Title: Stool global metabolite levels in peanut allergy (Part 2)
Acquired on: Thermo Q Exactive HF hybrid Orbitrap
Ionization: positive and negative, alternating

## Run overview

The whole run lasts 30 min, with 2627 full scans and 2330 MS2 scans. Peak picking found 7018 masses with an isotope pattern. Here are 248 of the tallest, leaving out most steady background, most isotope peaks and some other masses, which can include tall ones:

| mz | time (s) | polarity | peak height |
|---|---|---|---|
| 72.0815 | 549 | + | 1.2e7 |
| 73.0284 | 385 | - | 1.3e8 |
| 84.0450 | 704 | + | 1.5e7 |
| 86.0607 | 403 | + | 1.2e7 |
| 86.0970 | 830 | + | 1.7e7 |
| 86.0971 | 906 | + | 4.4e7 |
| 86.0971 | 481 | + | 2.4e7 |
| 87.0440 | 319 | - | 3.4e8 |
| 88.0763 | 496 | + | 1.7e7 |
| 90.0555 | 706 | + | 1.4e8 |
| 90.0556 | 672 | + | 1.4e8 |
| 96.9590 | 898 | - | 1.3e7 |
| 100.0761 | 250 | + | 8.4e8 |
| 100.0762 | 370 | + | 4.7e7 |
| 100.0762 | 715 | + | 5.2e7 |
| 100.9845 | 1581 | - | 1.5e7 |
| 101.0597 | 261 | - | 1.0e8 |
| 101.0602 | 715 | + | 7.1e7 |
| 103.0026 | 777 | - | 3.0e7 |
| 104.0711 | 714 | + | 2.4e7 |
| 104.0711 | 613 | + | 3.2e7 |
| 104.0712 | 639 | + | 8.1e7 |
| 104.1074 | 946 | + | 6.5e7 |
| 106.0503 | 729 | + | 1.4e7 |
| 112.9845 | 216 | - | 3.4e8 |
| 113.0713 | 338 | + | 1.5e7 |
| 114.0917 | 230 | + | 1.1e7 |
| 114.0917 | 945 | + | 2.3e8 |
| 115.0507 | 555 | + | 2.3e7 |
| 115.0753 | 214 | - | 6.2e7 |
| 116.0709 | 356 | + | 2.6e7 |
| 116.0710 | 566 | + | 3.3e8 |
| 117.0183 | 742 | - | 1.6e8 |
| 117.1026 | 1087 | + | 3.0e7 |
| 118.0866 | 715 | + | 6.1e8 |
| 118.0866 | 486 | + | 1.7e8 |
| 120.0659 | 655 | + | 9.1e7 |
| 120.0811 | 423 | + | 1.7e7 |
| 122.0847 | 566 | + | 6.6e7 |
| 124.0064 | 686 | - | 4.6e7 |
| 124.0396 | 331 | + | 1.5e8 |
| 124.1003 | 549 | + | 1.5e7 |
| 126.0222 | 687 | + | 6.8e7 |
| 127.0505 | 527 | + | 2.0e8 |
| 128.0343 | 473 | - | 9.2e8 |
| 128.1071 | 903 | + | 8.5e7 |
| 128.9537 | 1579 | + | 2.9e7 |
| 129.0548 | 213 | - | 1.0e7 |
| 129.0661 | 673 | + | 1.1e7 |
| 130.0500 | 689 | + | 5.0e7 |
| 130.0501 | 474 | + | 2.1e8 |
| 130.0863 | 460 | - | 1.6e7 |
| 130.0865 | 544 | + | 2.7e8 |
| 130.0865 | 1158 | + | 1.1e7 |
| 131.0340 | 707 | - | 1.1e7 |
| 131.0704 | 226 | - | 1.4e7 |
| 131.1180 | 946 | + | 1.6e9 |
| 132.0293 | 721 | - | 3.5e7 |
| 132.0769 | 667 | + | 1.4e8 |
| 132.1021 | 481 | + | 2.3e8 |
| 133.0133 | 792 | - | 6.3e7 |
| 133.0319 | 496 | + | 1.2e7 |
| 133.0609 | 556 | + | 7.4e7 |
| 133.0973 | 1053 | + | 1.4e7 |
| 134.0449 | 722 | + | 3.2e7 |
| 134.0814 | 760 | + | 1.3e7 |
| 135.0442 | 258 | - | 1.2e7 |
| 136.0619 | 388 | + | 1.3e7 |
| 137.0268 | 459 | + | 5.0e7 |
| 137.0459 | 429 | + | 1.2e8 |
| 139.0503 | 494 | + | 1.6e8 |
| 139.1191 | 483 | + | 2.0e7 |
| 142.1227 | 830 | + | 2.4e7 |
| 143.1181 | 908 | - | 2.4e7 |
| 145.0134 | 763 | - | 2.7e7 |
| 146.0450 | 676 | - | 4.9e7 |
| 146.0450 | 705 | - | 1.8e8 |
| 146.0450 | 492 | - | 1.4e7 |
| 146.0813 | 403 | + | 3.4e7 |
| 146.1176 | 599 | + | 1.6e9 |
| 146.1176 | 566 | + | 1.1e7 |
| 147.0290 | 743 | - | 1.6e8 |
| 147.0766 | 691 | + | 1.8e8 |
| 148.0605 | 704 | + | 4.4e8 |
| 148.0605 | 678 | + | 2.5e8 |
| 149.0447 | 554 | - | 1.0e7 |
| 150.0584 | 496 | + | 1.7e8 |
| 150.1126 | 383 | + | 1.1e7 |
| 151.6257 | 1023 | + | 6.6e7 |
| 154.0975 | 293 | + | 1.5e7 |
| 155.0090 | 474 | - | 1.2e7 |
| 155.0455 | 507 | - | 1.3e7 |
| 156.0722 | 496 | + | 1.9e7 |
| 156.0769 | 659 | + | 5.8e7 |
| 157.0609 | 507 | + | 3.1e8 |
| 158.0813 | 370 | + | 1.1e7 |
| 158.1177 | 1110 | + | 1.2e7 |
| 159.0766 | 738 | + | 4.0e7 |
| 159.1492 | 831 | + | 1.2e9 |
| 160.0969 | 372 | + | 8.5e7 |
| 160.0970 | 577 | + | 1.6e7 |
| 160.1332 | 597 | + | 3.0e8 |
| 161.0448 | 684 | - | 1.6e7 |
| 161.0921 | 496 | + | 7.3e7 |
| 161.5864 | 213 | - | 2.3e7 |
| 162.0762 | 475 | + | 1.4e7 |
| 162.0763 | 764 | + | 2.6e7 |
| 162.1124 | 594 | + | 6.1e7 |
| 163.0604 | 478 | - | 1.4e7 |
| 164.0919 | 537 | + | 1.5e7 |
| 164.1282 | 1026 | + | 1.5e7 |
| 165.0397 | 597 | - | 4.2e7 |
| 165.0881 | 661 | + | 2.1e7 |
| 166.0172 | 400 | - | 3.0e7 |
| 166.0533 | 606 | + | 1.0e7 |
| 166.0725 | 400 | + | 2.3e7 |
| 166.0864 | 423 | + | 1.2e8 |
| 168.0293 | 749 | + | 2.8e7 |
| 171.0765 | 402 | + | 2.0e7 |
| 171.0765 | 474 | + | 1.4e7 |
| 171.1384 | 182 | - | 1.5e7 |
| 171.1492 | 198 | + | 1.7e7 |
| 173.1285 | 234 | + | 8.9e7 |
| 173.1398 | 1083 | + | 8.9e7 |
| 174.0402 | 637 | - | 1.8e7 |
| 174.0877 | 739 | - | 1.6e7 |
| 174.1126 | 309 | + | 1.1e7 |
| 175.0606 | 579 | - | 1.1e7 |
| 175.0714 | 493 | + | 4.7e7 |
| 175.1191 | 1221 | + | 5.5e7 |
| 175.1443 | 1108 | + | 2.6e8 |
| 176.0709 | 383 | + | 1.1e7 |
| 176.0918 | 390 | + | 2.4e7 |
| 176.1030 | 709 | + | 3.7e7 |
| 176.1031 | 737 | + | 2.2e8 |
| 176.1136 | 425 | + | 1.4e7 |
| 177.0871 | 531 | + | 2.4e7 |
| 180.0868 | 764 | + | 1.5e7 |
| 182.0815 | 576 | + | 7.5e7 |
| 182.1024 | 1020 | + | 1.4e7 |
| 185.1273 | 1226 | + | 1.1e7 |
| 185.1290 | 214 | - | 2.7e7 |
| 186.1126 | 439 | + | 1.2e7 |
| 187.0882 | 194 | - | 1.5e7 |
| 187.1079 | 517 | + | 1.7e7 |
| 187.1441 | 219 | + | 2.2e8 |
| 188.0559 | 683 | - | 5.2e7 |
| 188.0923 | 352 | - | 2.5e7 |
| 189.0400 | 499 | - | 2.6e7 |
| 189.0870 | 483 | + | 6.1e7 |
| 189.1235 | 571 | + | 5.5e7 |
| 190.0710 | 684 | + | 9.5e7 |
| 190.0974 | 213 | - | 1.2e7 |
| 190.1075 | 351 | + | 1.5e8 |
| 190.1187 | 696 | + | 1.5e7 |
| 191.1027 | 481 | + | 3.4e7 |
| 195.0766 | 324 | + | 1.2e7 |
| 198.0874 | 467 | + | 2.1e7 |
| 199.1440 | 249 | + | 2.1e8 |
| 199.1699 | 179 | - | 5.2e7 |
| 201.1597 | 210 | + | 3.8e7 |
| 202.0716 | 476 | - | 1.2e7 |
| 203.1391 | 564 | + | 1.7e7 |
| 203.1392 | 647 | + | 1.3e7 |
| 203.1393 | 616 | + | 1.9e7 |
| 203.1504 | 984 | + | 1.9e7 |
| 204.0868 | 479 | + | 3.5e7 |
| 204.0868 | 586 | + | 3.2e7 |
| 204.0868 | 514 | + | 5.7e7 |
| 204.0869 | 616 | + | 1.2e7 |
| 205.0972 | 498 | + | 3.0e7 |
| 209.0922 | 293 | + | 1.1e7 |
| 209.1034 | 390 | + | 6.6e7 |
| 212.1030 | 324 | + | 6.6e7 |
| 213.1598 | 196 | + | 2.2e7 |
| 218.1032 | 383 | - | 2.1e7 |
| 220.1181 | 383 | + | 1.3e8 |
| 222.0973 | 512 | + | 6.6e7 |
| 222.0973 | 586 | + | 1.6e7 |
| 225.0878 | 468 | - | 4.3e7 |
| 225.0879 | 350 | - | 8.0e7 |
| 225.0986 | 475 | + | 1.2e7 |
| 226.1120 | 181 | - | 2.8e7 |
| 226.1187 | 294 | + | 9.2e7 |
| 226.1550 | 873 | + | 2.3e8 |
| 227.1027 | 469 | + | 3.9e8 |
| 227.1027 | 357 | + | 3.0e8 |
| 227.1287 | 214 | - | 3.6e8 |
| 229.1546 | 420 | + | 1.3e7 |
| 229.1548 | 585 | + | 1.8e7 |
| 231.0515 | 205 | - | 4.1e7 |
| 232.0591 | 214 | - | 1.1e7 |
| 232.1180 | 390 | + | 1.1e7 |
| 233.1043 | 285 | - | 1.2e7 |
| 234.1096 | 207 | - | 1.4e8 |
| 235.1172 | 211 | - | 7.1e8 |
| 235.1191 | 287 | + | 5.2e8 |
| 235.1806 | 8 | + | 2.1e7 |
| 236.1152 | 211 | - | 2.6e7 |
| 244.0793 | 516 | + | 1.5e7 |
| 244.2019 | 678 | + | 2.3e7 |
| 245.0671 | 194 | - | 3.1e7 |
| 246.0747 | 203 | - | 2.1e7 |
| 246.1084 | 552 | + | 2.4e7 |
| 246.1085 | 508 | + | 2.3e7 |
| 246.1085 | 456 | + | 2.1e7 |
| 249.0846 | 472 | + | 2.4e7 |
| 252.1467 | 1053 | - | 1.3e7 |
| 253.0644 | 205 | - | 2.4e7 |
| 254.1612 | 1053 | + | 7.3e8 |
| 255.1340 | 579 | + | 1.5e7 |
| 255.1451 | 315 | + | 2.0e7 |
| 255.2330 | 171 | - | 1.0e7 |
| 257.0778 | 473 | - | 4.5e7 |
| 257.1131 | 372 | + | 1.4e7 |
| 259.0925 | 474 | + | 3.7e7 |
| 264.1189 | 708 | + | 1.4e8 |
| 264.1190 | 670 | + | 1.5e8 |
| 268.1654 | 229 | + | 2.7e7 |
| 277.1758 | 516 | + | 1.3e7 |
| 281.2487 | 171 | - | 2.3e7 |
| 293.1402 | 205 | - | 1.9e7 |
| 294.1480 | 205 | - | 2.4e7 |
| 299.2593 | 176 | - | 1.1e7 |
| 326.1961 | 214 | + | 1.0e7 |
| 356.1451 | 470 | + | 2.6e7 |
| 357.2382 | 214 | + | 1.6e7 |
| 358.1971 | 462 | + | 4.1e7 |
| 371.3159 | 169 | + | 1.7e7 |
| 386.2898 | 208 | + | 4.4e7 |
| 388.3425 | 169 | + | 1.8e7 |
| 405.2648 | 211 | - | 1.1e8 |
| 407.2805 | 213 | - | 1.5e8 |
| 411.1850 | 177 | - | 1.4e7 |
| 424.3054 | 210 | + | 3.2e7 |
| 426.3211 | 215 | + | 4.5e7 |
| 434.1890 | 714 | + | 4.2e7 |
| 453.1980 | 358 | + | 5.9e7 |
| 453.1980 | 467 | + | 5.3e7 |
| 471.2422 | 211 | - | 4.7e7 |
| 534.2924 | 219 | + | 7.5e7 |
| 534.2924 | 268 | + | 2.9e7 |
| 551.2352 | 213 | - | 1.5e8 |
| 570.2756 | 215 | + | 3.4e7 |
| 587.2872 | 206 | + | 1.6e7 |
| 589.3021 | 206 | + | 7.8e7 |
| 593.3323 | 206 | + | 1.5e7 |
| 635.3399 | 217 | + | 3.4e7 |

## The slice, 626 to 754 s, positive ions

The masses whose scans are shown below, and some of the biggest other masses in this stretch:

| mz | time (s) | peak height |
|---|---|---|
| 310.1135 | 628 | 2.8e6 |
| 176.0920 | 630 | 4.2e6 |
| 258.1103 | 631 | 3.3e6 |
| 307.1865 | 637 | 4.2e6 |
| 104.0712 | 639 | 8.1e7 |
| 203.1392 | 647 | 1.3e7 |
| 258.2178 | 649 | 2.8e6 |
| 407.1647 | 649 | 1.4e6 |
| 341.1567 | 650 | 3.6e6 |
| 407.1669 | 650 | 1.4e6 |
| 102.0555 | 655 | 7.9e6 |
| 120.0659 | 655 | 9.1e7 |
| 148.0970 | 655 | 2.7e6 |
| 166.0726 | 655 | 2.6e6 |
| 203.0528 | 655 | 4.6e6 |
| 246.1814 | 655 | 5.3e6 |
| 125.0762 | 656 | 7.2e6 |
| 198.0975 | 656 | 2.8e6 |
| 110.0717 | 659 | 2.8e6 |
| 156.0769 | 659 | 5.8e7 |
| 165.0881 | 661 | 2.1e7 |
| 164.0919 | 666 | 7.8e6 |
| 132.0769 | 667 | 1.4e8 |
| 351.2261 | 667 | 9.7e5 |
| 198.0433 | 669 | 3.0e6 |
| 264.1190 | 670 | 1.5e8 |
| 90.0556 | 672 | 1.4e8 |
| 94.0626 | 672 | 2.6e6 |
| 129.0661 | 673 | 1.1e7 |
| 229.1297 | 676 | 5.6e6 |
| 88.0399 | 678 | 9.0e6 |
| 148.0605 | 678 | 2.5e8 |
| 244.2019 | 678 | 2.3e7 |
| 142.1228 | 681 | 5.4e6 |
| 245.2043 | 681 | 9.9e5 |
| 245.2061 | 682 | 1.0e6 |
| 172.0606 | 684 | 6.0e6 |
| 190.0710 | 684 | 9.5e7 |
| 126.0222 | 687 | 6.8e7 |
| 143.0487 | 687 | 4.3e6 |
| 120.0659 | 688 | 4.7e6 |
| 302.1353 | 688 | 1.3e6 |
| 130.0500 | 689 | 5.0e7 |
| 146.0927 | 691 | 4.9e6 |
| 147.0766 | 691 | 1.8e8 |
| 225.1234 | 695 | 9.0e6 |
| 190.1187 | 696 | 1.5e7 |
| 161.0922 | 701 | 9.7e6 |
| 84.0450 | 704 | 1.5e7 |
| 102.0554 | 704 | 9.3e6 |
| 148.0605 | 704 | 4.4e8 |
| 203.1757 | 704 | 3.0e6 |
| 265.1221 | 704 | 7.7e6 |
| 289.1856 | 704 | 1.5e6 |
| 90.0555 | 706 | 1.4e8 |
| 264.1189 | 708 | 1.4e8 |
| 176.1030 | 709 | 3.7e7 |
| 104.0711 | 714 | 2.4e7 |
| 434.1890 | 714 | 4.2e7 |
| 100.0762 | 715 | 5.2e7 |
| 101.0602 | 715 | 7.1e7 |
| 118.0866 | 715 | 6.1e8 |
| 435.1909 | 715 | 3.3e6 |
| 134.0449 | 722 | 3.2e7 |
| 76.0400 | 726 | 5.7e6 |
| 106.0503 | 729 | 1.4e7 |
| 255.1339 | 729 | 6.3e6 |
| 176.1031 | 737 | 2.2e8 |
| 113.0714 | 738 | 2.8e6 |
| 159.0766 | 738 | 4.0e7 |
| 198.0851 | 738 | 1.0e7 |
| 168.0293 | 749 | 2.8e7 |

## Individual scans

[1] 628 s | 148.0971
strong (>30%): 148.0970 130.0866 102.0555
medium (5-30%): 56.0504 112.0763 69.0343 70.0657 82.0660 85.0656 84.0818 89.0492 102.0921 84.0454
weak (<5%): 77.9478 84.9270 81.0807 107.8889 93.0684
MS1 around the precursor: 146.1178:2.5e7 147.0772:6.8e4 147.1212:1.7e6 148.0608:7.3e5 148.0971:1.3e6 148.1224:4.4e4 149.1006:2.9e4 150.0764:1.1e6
Composition C6H14NO3+; not identified further. Estimated probability 0.99.
Peak assignments:
56.0504 C3H6N+ loss of C3H8O3
69.0343 C4H5O+
70.0657 C4H8N+ loss of C2H6O3
82.0660 C5H8N+
84.0454 C4H6NO+
84.0818 C5H10N+ loss of CH2O2 + H2O
85.0656 C5H9O+ loss of CH5NO2
102.0555 C4H8NO2+ loss of C2H6O
102.0921 C5H12NO+ loss of CH2O2
112.0763 C6H10NO+ loss of 2 H2O
130.0866 C6H12NO2+ loss of H2O
148.0970 C6H14NO3+ precursor

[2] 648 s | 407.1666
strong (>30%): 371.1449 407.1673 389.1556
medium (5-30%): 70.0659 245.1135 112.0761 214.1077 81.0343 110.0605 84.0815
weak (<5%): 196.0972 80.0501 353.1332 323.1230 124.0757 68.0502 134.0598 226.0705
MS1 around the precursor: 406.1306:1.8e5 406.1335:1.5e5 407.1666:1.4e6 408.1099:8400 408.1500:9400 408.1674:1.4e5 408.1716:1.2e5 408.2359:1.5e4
Ion C16H27N2O10+, likely [M+H]+ of C16H26N2O10; structure open. Estimated probability 0.86.
Structure candidates for C16H26N2O10 [M+H]+, most likely first:
O=C(O)CCC(NC(=O)C1CCCN1CC(=O)C(O)C(O)C(O)CO)C(=O)O (in silico): 0.09
O=C(O)CCC(NC(=O)C1CCCN1CC1(O)OC(CO)C(O)C1O)C(=O)O (in silico): 0.06
C=CC(=CNC(=O)C(O)CC(NC1(CO)OCC(O)C(O)C1O)C(=O)O)CO: 0.03
something else: 0.82
Peak assignments:
70.0659 C4H8N+
80.0501 C5H6N+
81.0343 C5H5O+
84.0815 C5H10N+
110.0605 C6H8NO+
112.0761 C6H10NO+
196.0972 C10H14NO3+
214.1077 C10H16NO4+ loss of C6H11NO6
245.1135 C10H17N2O5+ loss of C6H10O5
371.1449 C16H23N2O8+ loss of 2 H2O
389.1556 C16H25N2O9+ loss of H2O
407.1673 C16H27N2O10+ precursor

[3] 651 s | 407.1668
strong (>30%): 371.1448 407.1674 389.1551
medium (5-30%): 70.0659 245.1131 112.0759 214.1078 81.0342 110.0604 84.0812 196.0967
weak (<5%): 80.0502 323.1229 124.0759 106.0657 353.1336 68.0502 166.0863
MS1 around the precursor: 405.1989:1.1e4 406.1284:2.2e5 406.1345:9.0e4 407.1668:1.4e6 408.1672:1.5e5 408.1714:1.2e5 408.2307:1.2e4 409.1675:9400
Ion C16H27N2O10+, likely [M+H]+ of C16H26N2O10; structure open. Estimated probability 0.86.
Structure candidates for C16H26N2O10 [M+H]+, most likely first:
O=C(O)CCC(NC(=O)C1CCCN1CC(=O)C(O)C(O)C(O)CO)C(=O)O (in silico): 0.09
O=C(O)CCC(NC(=O)C1CCCN1CC1(O)OC(CO)C(O)C1O)C(=O)O (in silico): 0.06
C=CC(=CNC(=O)C(O)CC(NC1(CO)OCC(O)C(O)C1O)C(=O)O)CO: 0.03
something else: 0.82
Peak assignments:
70.0659 C4H8N+
80.0502 C5H6N+
81.0342 C5H5O+
84.0812 C5H10N+
110.0604 C6H8NO+
112.0759 C6H10NO+
196.0967 C10H14NO3+
214.1078 C10H16NO4+ loss of C6H11NO6
245.1131 C10H17N2O5+ loss of C6H10O5
371.1448 C16H23N2O8+ loss of 2 H2O
389.1551 C16H25N2O9+ loss of H2O
407.1674 C16H27N2O10+ precursor

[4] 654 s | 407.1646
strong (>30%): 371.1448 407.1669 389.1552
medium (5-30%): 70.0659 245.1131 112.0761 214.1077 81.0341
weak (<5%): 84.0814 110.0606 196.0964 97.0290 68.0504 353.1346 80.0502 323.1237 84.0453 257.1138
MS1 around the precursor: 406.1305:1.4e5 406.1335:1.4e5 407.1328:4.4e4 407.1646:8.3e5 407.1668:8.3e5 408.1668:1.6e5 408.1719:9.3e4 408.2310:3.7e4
Ion C16H27N2O10+, likely [M+H]+ of C16H26N2O10; structure open. Estimated probability 0.86. The spectrum may be mixed.
Structure candidates for C16H26N2O10 [M+H]+, most likely first:
O=C(O)CCC(NC(=O)C1CCCN1CC(=O)C(O)C(O)C(O)CO)C(=O)O (in silico): 0.09
O=C(O)CCC(NC(=O)C1CCCN1CC1(O)OC(CO)C(O)C1O)C(=O)O (in silico): 0.06
C=CC(=CNC(=O)C(O)CC(NC1(CO)OCC(O)C(O)C1O)C(=O)O)CO: 0.03
something else: 0.82
Peak assignments:
70.0659 C4H8N+
81.0341 C5H5O+
84.0814 C5H10N+
110.0606 C6H8NO+
112.0761 C6H10NO+
196.0964 C10H14NO3+
214.1077 C10H16NO4+ loss of C6H11NO6
245.1131 C10H17N2O5+ loss of C6H10O5
371.1448 C16H23N2O8+ loss of 2 H2O
389.1552 C16H25N2O9+ loss of H2O
407.1669 C16H27N2O10+ precursor

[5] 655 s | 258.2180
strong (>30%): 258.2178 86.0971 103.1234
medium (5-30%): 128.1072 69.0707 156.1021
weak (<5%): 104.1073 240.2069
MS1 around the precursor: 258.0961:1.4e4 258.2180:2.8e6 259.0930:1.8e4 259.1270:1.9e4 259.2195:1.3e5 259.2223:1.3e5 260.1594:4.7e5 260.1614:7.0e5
Ion C13H28N3O2+, likely [M+H]+ of C13H27N3O2; structure open. Estimated probability 0.98.
Structure candidates for C13H27N3O2 [M+H]+, most likely first:
CC(=O)NC(CC(C)C)C(=O)NCCCCCN (in silico): 0.10
CCC(C)C(NC(C)=O)C(=O)NCCCCCN (in silico): 0.08
something else: 0.82
Peak assignments:
69.0707 C5H9+ loss of C8H19N3O2
86.0971 C5H12N+ loss of C8H16N2O2
103.1234 C5H15N2+ loss of C8H13NO2
104.1073 C5H14NO+ loss of C8H14N2O
128.1072 C7H14NO+ loss of C6H14N2O
156.1021 C8H14NO2+ loss of C5H14N2
258.2178 C13H28N3O2+ precursor

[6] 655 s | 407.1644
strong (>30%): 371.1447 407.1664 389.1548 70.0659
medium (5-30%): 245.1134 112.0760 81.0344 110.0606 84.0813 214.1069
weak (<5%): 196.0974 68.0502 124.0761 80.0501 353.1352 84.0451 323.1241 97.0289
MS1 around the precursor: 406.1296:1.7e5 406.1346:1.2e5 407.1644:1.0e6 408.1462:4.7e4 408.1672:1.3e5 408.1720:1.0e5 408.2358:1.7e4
Ion C16H27N2O10+, likely [M+H]+ of C16H26N2O10; structure open. Estimated probability 0.86.
Structure candidates for C16H26N2O10 [M+H]+, most likely first:
O=C(O)CCC(NC(=O)C1CCCN1CC(=O)C(O)C(O)C(O)CO)C(=O)O (in silico): 0.09
O=C(O)CCC(NC(=O)C1CCCN1CC1(O)OC(CO)C(O)C1O)C(=O)O (in silico): 0.06
C=CC(=CNC(=O)C(O)CC(NC1(CO)OCC(O)C(O)C1O)C(=O)O)CO: 0.03
something else: 0.82
Peak assignments:
70.0659 C4H8N+
81.0344 C5H5O+
84.0813 C5H10N+
110.0606 C6H8NO+
112.0760 C6H10NO+
196.0974 C10H14NO3+
214.1069 C10H16NO4+ loss of C6H11NO6
245.1134 C10H17N2O5+ loss of C6H10O5
371.1447 C16H23N2O8+ loss of 2 H2O
389.1548 C16H25N2O9+ loss of H2O
407.1664 C16H27N2O10+ precursor

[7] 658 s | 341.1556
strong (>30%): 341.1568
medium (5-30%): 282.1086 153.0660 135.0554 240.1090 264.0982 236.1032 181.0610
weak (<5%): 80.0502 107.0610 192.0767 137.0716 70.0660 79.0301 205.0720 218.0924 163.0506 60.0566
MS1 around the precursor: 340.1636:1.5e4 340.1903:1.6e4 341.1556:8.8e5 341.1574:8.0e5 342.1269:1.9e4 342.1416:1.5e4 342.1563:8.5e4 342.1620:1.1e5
Small ions: 137.0716 C7H9N2O+, 107.0610 C6H7N2+, 80.0502 C5H6N+, 70.0660 C4H8N+. Ranked ion formulas (unconfirmed): C13H21N6O5+ 0.22. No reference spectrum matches.

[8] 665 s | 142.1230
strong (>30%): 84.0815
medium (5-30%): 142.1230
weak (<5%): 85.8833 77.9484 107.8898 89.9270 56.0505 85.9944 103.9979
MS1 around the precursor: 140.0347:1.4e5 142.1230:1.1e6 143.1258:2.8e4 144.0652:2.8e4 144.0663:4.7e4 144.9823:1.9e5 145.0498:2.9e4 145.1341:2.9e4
Ion C8H16NO+, likely [M+H]+ of C8H15NO; structure open. Estimated probability 0.85.
Structure candidates for C8H15NO [M+H]+, most likely first:
Pelletierine, CC(=O)CC1CCCCN1: 0.40
Hygrine, CC(=O)CC1CCCN1C: 0.08
something else: 0.52
Peak assignments:
84.0815 C5H10N+ loss of C3H6O
142.1230 C8H16NO+ precursor

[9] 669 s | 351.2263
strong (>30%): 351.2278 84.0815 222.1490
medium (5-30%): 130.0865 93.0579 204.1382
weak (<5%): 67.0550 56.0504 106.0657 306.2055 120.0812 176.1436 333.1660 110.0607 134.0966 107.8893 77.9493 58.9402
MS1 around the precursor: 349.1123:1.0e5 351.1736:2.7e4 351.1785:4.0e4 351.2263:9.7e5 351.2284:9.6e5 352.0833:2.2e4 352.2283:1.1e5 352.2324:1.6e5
Small ions: 130.0865 C6H12NO2+, 106.0657 C7H8N+, 84.0815 C5H10N+, 67.0550 C5H7+. Ranked ion formulas (unconfirmed): C19H31N2O4+ 0.24. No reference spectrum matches. The spectrum may be mixed.

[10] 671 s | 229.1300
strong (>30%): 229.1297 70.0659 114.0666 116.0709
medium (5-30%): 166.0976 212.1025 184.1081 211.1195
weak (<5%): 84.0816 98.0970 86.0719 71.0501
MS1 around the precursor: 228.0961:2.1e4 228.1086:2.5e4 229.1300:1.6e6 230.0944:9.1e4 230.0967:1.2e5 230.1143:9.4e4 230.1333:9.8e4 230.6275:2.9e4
Level 3: C9H16N4O3 | [M+H]+ | N(delta)-(5-Methyl-4-oxo-2-imidazolin-2-yl)ornithine or isomer | CC1N=C(NCCCC(N)C(=O)O)NC1=O The spectrum does not separate it from Cc1[nH]c(NCCCC(N)C(=O)O)nc1O.
Peak assignments:
70.0659 C4H8N+ loss of C5H9N3O3
86.0719 C3H8N3+ loss of C6H9NO3
114.0666 C4H8N3O+ loss of C5H9NO2
116.0709 C5H10NO2+ loss of C4H7N3O
166.0976 C8H12N3O+ loss of CH5NO2
184.1081 C8H14N3O2+ loss of CH3NO
211.1195 C9H15N4O2+ loss of H2O
212.1025 C9H14N3O3+ loss of NH3
229.1297 C9H17N4O3+ precursor

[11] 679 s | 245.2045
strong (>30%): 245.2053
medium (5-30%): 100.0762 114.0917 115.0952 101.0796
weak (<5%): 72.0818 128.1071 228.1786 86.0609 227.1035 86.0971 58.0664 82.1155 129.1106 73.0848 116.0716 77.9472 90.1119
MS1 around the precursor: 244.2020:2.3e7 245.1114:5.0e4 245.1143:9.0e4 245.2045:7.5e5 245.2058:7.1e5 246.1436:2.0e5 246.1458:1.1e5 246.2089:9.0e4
Ion C12H26N3O2+, likely [M+H]+ of C12H25N3O2; structure open. The selected precursor is its M+1 isotope peak. Estimated probability 0.77. The spectrum may be mixed.

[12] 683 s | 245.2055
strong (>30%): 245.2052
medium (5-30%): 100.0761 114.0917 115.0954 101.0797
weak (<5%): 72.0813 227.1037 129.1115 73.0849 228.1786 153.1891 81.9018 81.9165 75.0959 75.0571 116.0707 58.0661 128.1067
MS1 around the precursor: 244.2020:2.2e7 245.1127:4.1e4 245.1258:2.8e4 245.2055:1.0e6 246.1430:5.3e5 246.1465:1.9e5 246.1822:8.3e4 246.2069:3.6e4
Ion C12H26N3O2+, likely [M+H]+ of C12H25N3O2; structure open. Estimated probability 0.89. Class: Carboxylic acids and derivatives. The selected precursor is its M+1 isotope peak.

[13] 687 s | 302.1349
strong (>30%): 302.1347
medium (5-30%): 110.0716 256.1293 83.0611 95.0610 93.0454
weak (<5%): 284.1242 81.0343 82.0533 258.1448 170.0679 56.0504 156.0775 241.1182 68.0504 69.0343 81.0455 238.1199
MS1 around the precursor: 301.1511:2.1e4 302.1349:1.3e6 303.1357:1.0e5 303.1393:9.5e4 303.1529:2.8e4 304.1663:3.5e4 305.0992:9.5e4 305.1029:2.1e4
Ion C12H20N3O6+, likely [M+H]+ of C12H19N3O6; structure open. Estimated probability 0.95.
Peak assignments:
56.0504 C3H6N+
68.0504 C4H6N+
69.0343 C4H5O+
81.0343 C5H5O+
81.0455 C4H5N2+
83.0611 C4H7N2+
93.0454 C5H5N2+
95.0610 C5H7N2+
110.0716 C5H8N3+ loss of C7H12O6
156.0775 C6H10N3O2+ loss of C6H10O4
238.1199 C11H16N3O3+ loss of CH2O2 + H2O
241.1182 C11H17N2O4+ loss of CH3NO2
256.1293 C11H18N3O4+ loss of CH2O2
258.1448 C11H20N3O4+ loss of CO2
284.1242 C12H18N3O5+ loss of H2O
302.1347 C12H20N3O6+ precursor

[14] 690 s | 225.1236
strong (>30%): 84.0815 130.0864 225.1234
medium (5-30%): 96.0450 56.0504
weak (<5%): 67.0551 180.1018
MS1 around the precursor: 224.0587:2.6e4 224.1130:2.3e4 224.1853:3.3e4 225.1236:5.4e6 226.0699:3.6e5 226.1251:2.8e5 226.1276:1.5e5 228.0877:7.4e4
Composition C11H17N2O3+; not identified further. Estimated probability 1.00.
Peak assignments:
56.0504 C3H6N+ loss of C8H11NO3
67.0551 C5H7+ loss of C6H10N2O3
84.0815 C5H10N+ loss of C6H7NO3
96.0450 C5H6NO+ loss of C6H11NO2
130.0864 C6H12NO2+ loss of C5H5NO
225.1234 C11H17N2O3+ precursor

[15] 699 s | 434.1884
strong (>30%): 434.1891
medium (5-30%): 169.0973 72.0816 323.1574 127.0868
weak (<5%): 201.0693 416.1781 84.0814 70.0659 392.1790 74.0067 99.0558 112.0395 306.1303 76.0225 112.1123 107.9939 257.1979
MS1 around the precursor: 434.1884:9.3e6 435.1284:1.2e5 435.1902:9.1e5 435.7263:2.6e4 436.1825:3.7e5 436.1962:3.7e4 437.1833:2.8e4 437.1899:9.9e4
Ion C17H32N5O4S2+, likely [M+H]+ of C17H31N5O4S2; structure open. Estimated probability 0.84.
Peak assignments:
70.0659 C4H8N+
72.0816 C4H10N+
74.0067 C2H4NS+
76.0225 C2H6NS+
84.0814 C5H10N+
99.0558 C4H7N2O+
107.9939 C2H6NS2+
112.0395 C5H6NO2+
112.1123 C7H14N+
127.0868 C6H11N2O+
169.0973 C8H13N2O2+
257.1979 C12H25N4O2+ loss of C5H7NO2S2
306.1303 C12H24N3O2S2+ loss of C5H8N2O2
323.1574 C12H27N4O2S2+ loss of C5H5NO2
392.1790 C15H30N5O3S2+ loss of C2H2O
416.1781 C17H30N5O3S2+ loss of H2O
434.1891 C17H32N5O4S2+ precursor

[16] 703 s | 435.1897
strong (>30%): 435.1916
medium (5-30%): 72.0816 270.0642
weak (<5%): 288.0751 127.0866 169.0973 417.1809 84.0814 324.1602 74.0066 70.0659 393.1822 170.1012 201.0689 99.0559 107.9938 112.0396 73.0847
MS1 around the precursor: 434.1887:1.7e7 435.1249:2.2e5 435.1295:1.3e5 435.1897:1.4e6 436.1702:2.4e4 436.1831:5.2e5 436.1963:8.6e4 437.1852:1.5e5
Mass differences fit H2O to 417.1809. Small ions: 112.0396 C5H6NO2+, 99.0559 C4H7N2O+, 84.0814 C5H10N+, 72.0816 C4H10N+, 70.0659 C4H8N+. Ranked ion formulas (unconfirmed): C17H31N4O7S+ 0.19. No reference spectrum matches.

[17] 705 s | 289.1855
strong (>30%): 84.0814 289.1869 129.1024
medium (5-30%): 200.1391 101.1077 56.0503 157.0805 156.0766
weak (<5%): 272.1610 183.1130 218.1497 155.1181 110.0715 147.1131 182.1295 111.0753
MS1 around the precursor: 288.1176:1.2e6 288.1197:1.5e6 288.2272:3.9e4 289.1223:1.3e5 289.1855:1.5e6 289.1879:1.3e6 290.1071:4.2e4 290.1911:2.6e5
Ion C12H25N4O4+, likely [M+H]+ of C12H24N4O4; structure open. Estimated probability 0.95.
Structure candidates for C12H24N4O4 [M+H]+, most likely first:
alanylalanyllysine, CC(N)C(=O)NC(C)C(=O)NC(CCCCN)C(=O)O: 0.42
something else: 0.58
Peak assignments:
56.0503 C3H6N+
84.0814 C5H10N+
101.1077 C5H13N2+ loss of C7H12N2O4
129.1024 C6H13N2O+ loss of C6H12N2O3
156.0766 C6H10N3O2+ loss of C6H15NO2
200.1391 C9H18N3O2+ loss of C3H7NO2
289.1869 C12H25N4O4+ precursor

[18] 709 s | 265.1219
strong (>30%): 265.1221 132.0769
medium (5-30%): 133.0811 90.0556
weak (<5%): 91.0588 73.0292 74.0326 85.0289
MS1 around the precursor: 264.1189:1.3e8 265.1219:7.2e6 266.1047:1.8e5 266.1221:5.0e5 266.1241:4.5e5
Tentative composition C9H18N3O6+. The selected precursor is its M+1 isotope peak. Estimated probability 0.56.

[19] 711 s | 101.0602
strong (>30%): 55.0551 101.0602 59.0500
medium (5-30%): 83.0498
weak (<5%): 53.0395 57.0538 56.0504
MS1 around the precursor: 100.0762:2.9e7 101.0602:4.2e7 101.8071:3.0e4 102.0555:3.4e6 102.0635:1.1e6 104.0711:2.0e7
Ion C5H9O2+, likely [M+H]+ of C5H8O2; structure open. Estimated probability 0.99.
Structure candidates for C5H8O2 [M+H]+, most likely first:
5-valerolactone, O=C1CCCCO1: 0.44
Gamma-Valerolactone, CC1CCC(=O)O1: 0.05
something else: 0.51
Peak assignments:
55.0551 C4H7+ loss of CH2O2
59.0500 C3H7O+ loss of C2H2O
83.0498 C5H7O+ loss of H2O
101.0602 C5H9O2+ precursor

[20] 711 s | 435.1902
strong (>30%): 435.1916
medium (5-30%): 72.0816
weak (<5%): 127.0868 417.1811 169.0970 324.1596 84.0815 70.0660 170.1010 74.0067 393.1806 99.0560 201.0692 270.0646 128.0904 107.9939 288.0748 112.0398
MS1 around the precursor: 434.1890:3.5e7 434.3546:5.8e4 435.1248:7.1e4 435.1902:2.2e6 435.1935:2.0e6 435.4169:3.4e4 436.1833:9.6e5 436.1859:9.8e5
Mass differences fit H2O to 417.1811, C2H2O to 393.1806. Small ions: 127.0868 C6H11N2O+, 112.0398 C5H6NO2+, 99.0560 C4H7N2O+, 84.0815 C5H10N+, 72.0816 C4H10N+, 70.0660 C4H8N+. Ranked ion formulas (unconfirmed): C17H31N4O7S+ 0.35. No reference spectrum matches.

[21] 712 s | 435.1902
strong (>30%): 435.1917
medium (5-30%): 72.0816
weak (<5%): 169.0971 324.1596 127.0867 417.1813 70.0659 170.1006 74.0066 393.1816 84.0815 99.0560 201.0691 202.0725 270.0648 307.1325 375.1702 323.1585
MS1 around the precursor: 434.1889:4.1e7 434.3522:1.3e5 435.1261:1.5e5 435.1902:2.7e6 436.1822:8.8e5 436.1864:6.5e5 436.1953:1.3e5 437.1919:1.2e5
Tentative composition C17H32N5O4S2+. The selected precursor is its M+1 isotope peak. Estimated probability 0.66.

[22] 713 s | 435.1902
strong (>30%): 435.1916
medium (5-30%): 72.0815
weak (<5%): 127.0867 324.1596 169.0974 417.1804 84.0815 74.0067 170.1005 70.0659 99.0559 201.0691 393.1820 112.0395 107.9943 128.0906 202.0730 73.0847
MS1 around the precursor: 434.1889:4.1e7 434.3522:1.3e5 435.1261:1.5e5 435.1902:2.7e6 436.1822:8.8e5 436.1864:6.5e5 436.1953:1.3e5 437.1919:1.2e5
Tentative composition C17H32N5O4S2+. The selected precursor is its M+1 isotope peak. Estimated probability 0.58.

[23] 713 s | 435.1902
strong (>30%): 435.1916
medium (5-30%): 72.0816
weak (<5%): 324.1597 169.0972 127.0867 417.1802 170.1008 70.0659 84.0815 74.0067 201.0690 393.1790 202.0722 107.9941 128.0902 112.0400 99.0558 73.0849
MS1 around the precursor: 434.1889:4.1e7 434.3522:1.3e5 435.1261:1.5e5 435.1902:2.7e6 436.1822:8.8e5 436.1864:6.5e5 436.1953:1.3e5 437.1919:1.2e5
Tentative composition C17H32N5O4S2+. The selected precursor is its M+1 isotope peak. Estimated probability 0.60.

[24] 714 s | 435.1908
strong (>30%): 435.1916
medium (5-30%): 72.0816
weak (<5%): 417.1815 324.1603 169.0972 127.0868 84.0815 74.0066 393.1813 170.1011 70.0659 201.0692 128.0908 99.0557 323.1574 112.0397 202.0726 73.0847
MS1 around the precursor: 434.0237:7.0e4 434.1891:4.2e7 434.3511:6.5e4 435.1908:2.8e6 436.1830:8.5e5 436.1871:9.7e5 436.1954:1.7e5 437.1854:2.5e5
Tentative composition C17H32N5O4S2+. The selected precursor is its M+1 isotope peak. Estimated probability 0.74.

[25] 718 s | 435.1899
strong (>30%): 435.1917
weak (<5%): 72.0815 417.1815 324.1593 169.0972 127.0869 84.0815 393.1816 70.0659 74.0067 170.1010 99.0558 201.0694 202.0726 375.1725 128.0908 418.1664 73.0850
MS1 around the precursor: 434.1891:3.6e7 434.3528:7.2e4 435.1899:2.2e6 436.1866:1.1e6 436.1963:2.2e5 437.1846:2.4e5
Small ions: 127.0869 C6H11N2O+, 99.0558 C4H7N2O+, 84.0815 C5H10N+, 72.0815 C4H10N+, 70.0659 C4H8N+. Ranked ion formulas (unconfirmed): C17H31N4O7S+ 0.23. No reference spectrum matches.

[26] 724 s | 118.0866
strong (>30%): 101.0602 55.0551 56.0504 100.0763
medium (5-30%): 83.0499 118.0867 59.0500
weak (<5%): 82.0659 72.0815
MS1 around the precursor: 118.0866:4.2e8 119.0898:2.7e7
[M+H]+ of C5H11NO2. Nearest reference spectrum 5-aminopentanoate, NCCCCC(=O)O; the fit is partial, so an isomer is as likely. Ambiguous: 3-Amino-2,2-dimethylpropanoic acid (CC(C)(CN)C(=O)O) fits too.
Peak assignments:
55.0551 C4H7+ loss of CH5NO2
56.0504 C3H6N+ loss of C2H6O2
59.0500 C3H7O+ loss of C2H5NO
72.0815 C4H10N+ loss of CH2O2
82.0659 C5H8N+ loss of 2 H2O
83.0499 C5H7O+ loss of H2O + NH3
100.0763 C5H10NO+ loss of H2O
101.0602 C5H9O2+ loss of NH3
118.0867 C5H12NO2+ precursor

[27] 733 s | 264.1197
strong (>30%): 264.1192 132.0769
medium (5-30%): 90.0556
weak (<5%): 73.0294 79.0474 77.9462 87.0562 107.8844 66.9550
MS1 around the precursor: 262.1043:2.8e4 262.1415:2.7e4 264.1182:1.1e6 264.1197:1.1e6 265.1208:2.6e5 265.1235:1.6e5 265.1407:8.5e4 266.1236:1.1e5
Ion C9H18N3O6+, likely [M+H]+ of C9H17N3O6; structure open. Estimated probability 0.93.
Structure candidates for C9H17N3O6 [M+H]+, most likely first:
Creatine riboside, CN(CC(=O)O)C(N)=NC1OC(CO)C(O)C1O: 0.35
CN(CC(=O)OC1OCC(O)C(O)C1O)C(=N)N (in silico): 0.03
something else: 0.62
Peak assignments:
73.0294 C3H5O2+ loss of C6H13N3O4
90.0556 C3H8NO2+ loss of C6H10N2O4
132.0769 C4H10N3O2+ loss of C5H8O4
264.1192 C9H18N3O6+ precursor

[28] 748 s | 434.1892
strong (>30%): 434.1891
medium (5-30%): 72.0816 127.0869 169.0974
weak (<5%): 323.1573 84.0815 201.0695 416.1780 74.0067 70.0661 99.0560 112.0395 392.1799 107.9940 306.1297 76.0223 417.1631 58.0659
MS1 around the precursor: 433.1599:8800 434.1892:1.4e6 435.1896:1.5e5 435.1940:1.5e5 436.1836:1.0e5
Ion C17H32N5O4S2+, likely [M+H]+ of C17H31N5O4S2; structure open. Estimated probability 0.83.
Peak assignments:
58.0659 C3H8N+
70.0661 C4H8N+
72.0816 C4H10N+
74.0067 C2H4NS+
76.0223 C2H6NS+
84.0815 C5H10N+
99.0560 C4H7N2O+
107.9940 C2H6NS2+
112.0395 C5H6NO2+
127.0869 C6H11N2O+
169.0974 C8H13N2O2+
306.1297 C12H24N3O2S2+ loss of C5H8N2O2
323.1573 C12H27N4O2S2+ loss of C5H5NO2
392.1799 C15H30N5O3S2+ loss of C2H2O
416.1780 C17H30N5O3S2+ loss of H2O
417.1631 C17H29N4O4S2+ loss of NH3
434.1891 C17H32N5O4S2+ precursor

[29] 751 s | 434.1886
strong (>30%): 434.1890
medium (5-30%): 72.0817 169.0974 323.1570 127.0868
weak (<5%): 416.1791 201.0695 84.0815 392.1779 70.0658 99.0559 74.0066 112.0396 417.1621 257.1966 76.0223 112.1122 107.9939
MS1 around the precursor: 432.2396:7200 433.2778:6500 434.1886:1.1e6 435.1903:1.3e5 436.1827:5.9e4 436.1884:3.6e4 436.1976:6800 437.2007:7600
Ion C17H32N5O4S2+, likely [M+H]+ of C17H31N5O4S2; structure open. Estimated probability 0.84.
Peak assignments:
70.0658 C4H8N+
72.0817 C4H10N+
74.0066 C2H4NS+
76.0223 C2H6NS+
84.0815 C5H10N+
99.0559 C4H7N2O+
107.9939 C2H6NS2+
112.0396 C5H6NO2+
112.1122 C7H14N+
127.0868 C6H11N2O+
169.0974 C8H13N2O2+
257.1966 C12H25N4O2+ loss of C5H7NO2S2
323.1570 C12H27N4O2S2+ loss of C5H5NO2
392.1779 C15H30N5O3S2+ loss of C2H2O
416.1791 C17H30N5O3S2+ loss of H2O
417.1621 C17H29N4O4S2+ loss of NH3
434.1890 C17H32N5O4S2+ precursor

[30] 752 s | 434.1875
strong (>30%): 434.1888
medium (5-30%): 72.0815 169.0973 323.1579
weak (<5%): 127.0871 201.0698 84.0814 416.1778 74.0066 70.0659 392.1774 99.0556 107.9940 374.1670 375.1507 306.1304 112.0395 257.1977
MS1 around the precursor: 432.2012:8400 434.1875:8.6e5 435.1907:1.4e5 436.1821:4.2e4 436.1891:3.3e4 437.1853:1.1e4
Ion C17H32N5O4S2+, likely [M+H]+ of C17H31N5O4S2; structure open. Estimated probability 0.83.
Peak assignments:
70.0659 C4H8N+
72.0815 C4H10N+
74.0066 C2H4NS+
84.0814 C5H10N+
99.0556 C4H7N2O+
107.9940 C2H6NS2+
112.0395 C5H6NO2+
127.0871 C6H11N2O+
169.0973 C8H13N2O2+
257.1977 C12H25N4O2+ loss of C5H7NO2S2
306.1304 C12H24N3O2S2+ loss of C5H8N2O2
323.1579 C12H27N4O2S2+ loss of C5H5NO2
374.1670 C15H28N5O2S2+ loss of C2H4O2
375.1507 C15H27N4O3S2+ loss of C2H5NO
392.1774 C15H30N5O3S2+ loss of C2H2O
416.1778 C17H30N5O3S2+ loss of H2O
434.1888 C17H32N5O4S2+ precursor

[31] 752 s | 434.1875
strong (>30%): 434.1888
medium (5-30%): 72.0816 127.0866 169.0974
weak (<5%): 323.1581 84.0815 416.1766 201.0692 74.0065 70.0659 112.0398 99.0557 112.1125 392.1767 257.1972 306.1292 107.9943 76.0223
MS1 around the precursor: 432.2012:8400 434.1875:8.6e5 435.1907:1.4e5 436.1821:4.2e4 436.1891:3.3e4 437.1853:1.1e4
Ion C17H32N5O4S2+, likely [M+H]+ of C17H31N5O4S2; structure open. Estimated probability 0.83.
Peak assignments:
70.0659 C4H8N+
72.0816 C4H10N+
74.0065 C2H4NS+
76.0223 C2H6NS+
84.0815 C5H10N+
99.0557 C4H7N2O+
107.9943 C2H6NS2+
112.0398 C5H6NO2+
112.1125 C7H14N+
127.0866 C6H11N2O+
169.0974 C8H13N2O2+
257.1972 C12H25N4O2+ loss of C5H7NO2S2
306.1292 C15H20N3O2S+
323.1581 C12H27N4O2S2+ loss of C5H5NO2
434.1888 C17H32N5O4S2+ precursor

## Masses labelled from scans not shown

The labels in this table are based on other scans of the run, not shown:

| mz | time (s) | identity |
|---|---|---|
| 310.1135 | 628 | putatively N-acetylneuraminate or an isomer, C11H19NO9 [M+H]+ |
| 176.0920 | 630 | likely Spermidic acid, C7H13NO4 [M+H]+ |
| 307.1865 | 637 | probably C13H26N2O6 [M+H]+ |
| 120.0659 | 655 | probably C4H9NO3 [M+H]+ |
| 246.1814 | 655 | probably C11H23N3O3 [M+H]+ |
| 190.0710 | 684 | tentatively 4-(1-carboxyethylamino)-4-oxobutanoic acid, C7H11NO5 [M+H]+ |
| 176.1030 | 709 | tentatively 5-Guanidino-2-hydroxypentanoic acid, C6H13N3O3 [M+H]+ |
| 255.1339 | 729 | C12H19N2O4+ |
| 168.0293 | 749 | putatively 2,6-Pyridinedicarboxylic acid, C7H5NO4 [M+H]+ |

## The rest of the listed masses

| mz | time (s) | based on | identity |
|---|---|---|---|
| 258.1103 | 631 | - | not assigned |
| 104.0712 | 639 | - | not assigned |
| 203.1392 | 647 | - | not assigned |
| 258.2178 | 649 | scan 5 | probably C13H27N3O2 [M+H]+ |
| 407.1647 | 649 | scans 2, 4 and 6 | probably C16H26N2O10 [M+H]+ |
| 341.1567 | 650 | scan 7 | not assigned |
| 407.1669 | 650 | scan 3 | probably C16H26N2O10 [M+H]+ |
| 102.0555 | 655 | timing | probably [M+H-H2O]+ of the molecule that gives 120.0659 (C4H9NO3) |
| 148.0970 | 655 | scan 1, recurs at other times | C6H14NO3+ (perhaps background, or a peak's tail) |
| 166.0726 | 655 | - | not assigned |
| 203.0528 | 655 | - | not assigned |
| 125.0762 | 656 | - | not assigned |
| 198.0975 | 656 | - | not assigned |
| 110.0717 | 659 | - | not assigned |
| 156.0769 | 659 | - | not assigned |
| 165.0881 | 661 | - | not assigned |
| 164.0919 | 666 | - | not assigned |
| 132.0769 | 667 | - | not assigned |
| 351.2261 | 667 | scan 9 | not assigned |
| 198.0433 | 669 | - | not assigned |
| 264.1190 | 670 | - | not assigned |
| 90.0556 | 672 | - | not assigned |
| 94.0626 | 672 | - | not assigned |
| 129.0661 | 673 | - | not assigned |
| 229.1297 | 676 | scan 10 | tentatively N(delta)-(5-Methyl-4-oxo-2-imidazolin-2-yl)ornithine or an isomer, C9H16N4O3 [M+H]+ |
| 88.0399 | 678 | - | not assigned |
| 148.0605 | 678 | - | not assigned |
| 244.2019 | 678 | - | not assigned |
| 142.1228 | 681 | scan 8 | probably C8H15NO [M+H]+ |
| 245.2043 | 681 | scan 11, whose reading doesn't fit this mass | not assigned |
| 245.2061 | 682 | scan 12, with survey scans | probably an isotope peak of 244.2019 |
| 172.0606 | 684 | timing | probably [M+H-H2O]+ of the molecule that gives 190.0710 (tentatively 4-(1-carboxyethylamino)-4-oxobutanoic acid) |
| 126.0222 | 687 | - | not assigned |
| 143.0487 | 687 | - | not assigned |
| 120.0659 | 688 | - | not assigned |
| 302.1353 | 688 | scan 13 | probably C12H19N3O6 [M+H]+ |
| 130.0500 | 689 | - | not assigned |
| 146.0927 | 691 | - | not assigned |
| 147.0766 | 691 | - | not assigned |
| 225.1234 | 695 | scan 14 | C11H17N2O3+ |
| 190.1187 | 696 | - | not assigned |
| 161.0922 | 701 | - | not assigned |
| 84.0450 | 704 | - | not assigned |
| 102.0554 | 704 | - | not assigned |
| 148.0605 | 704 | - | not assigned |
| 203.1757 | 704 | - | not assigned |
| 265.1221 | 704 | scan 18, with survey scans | probably an isotope peak of 264.1189 |
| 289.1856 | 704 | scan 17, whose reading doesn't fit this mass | not assigned |
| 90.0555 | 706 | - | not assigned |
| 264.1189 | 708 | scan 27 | probably C9H17N3O6 [M+H]+ |
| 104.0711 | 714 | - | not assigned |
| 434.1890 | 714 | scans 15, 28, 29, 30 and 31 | probably C17H31N5O4S2 [M+H]+ |
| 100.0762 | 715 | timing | probably [M+H-H2O]+ of the molecule that gives 118.0866 (tentatively 5-aminopentanoate or an isomer) |
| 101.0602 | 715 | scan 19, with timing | probably [M+H-NH3]+ of the molecule that gives 118.0866 (tentatively 5-aminopentanoate or an isomer) |
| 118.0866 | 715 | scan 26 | tentatively 5-aminopentanoate or an isomer, C5H11NO2 [M+H]+ |
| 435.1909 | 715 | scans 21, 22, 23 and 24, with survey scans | probably an isotope peak of 434.1890 |
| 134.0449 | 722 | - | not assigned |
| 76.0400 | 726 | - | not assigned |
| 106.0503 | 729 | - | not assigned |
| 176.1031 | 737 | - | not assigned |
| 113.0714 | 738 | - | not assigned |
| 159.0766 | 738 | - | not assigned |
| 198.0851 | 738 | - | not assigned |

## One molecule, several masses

- At 655 s, 2 masses probably come from one molecule, C4H9NO3: 120.0659 [M+H]+ and 102.0555 [M+H-H2O]+.
- At 684 s, 2 masses probably come from one molecule, tentatively 4-(1-carboxyethylamino)-4-oxobutanoic acid (C7H11NO5): 190.0710 [M+H]+ and 172.0606 [M+H-H2O]+.
- At 715 s, 3 masses probably come from one molecule, tentatively 5-aminopentanoate or an isomer (C5H11NO2): 118.0866 [M+H]+, 100.0762 [M+H-H2O]+ and 101.0602 [M+H-NH3]+.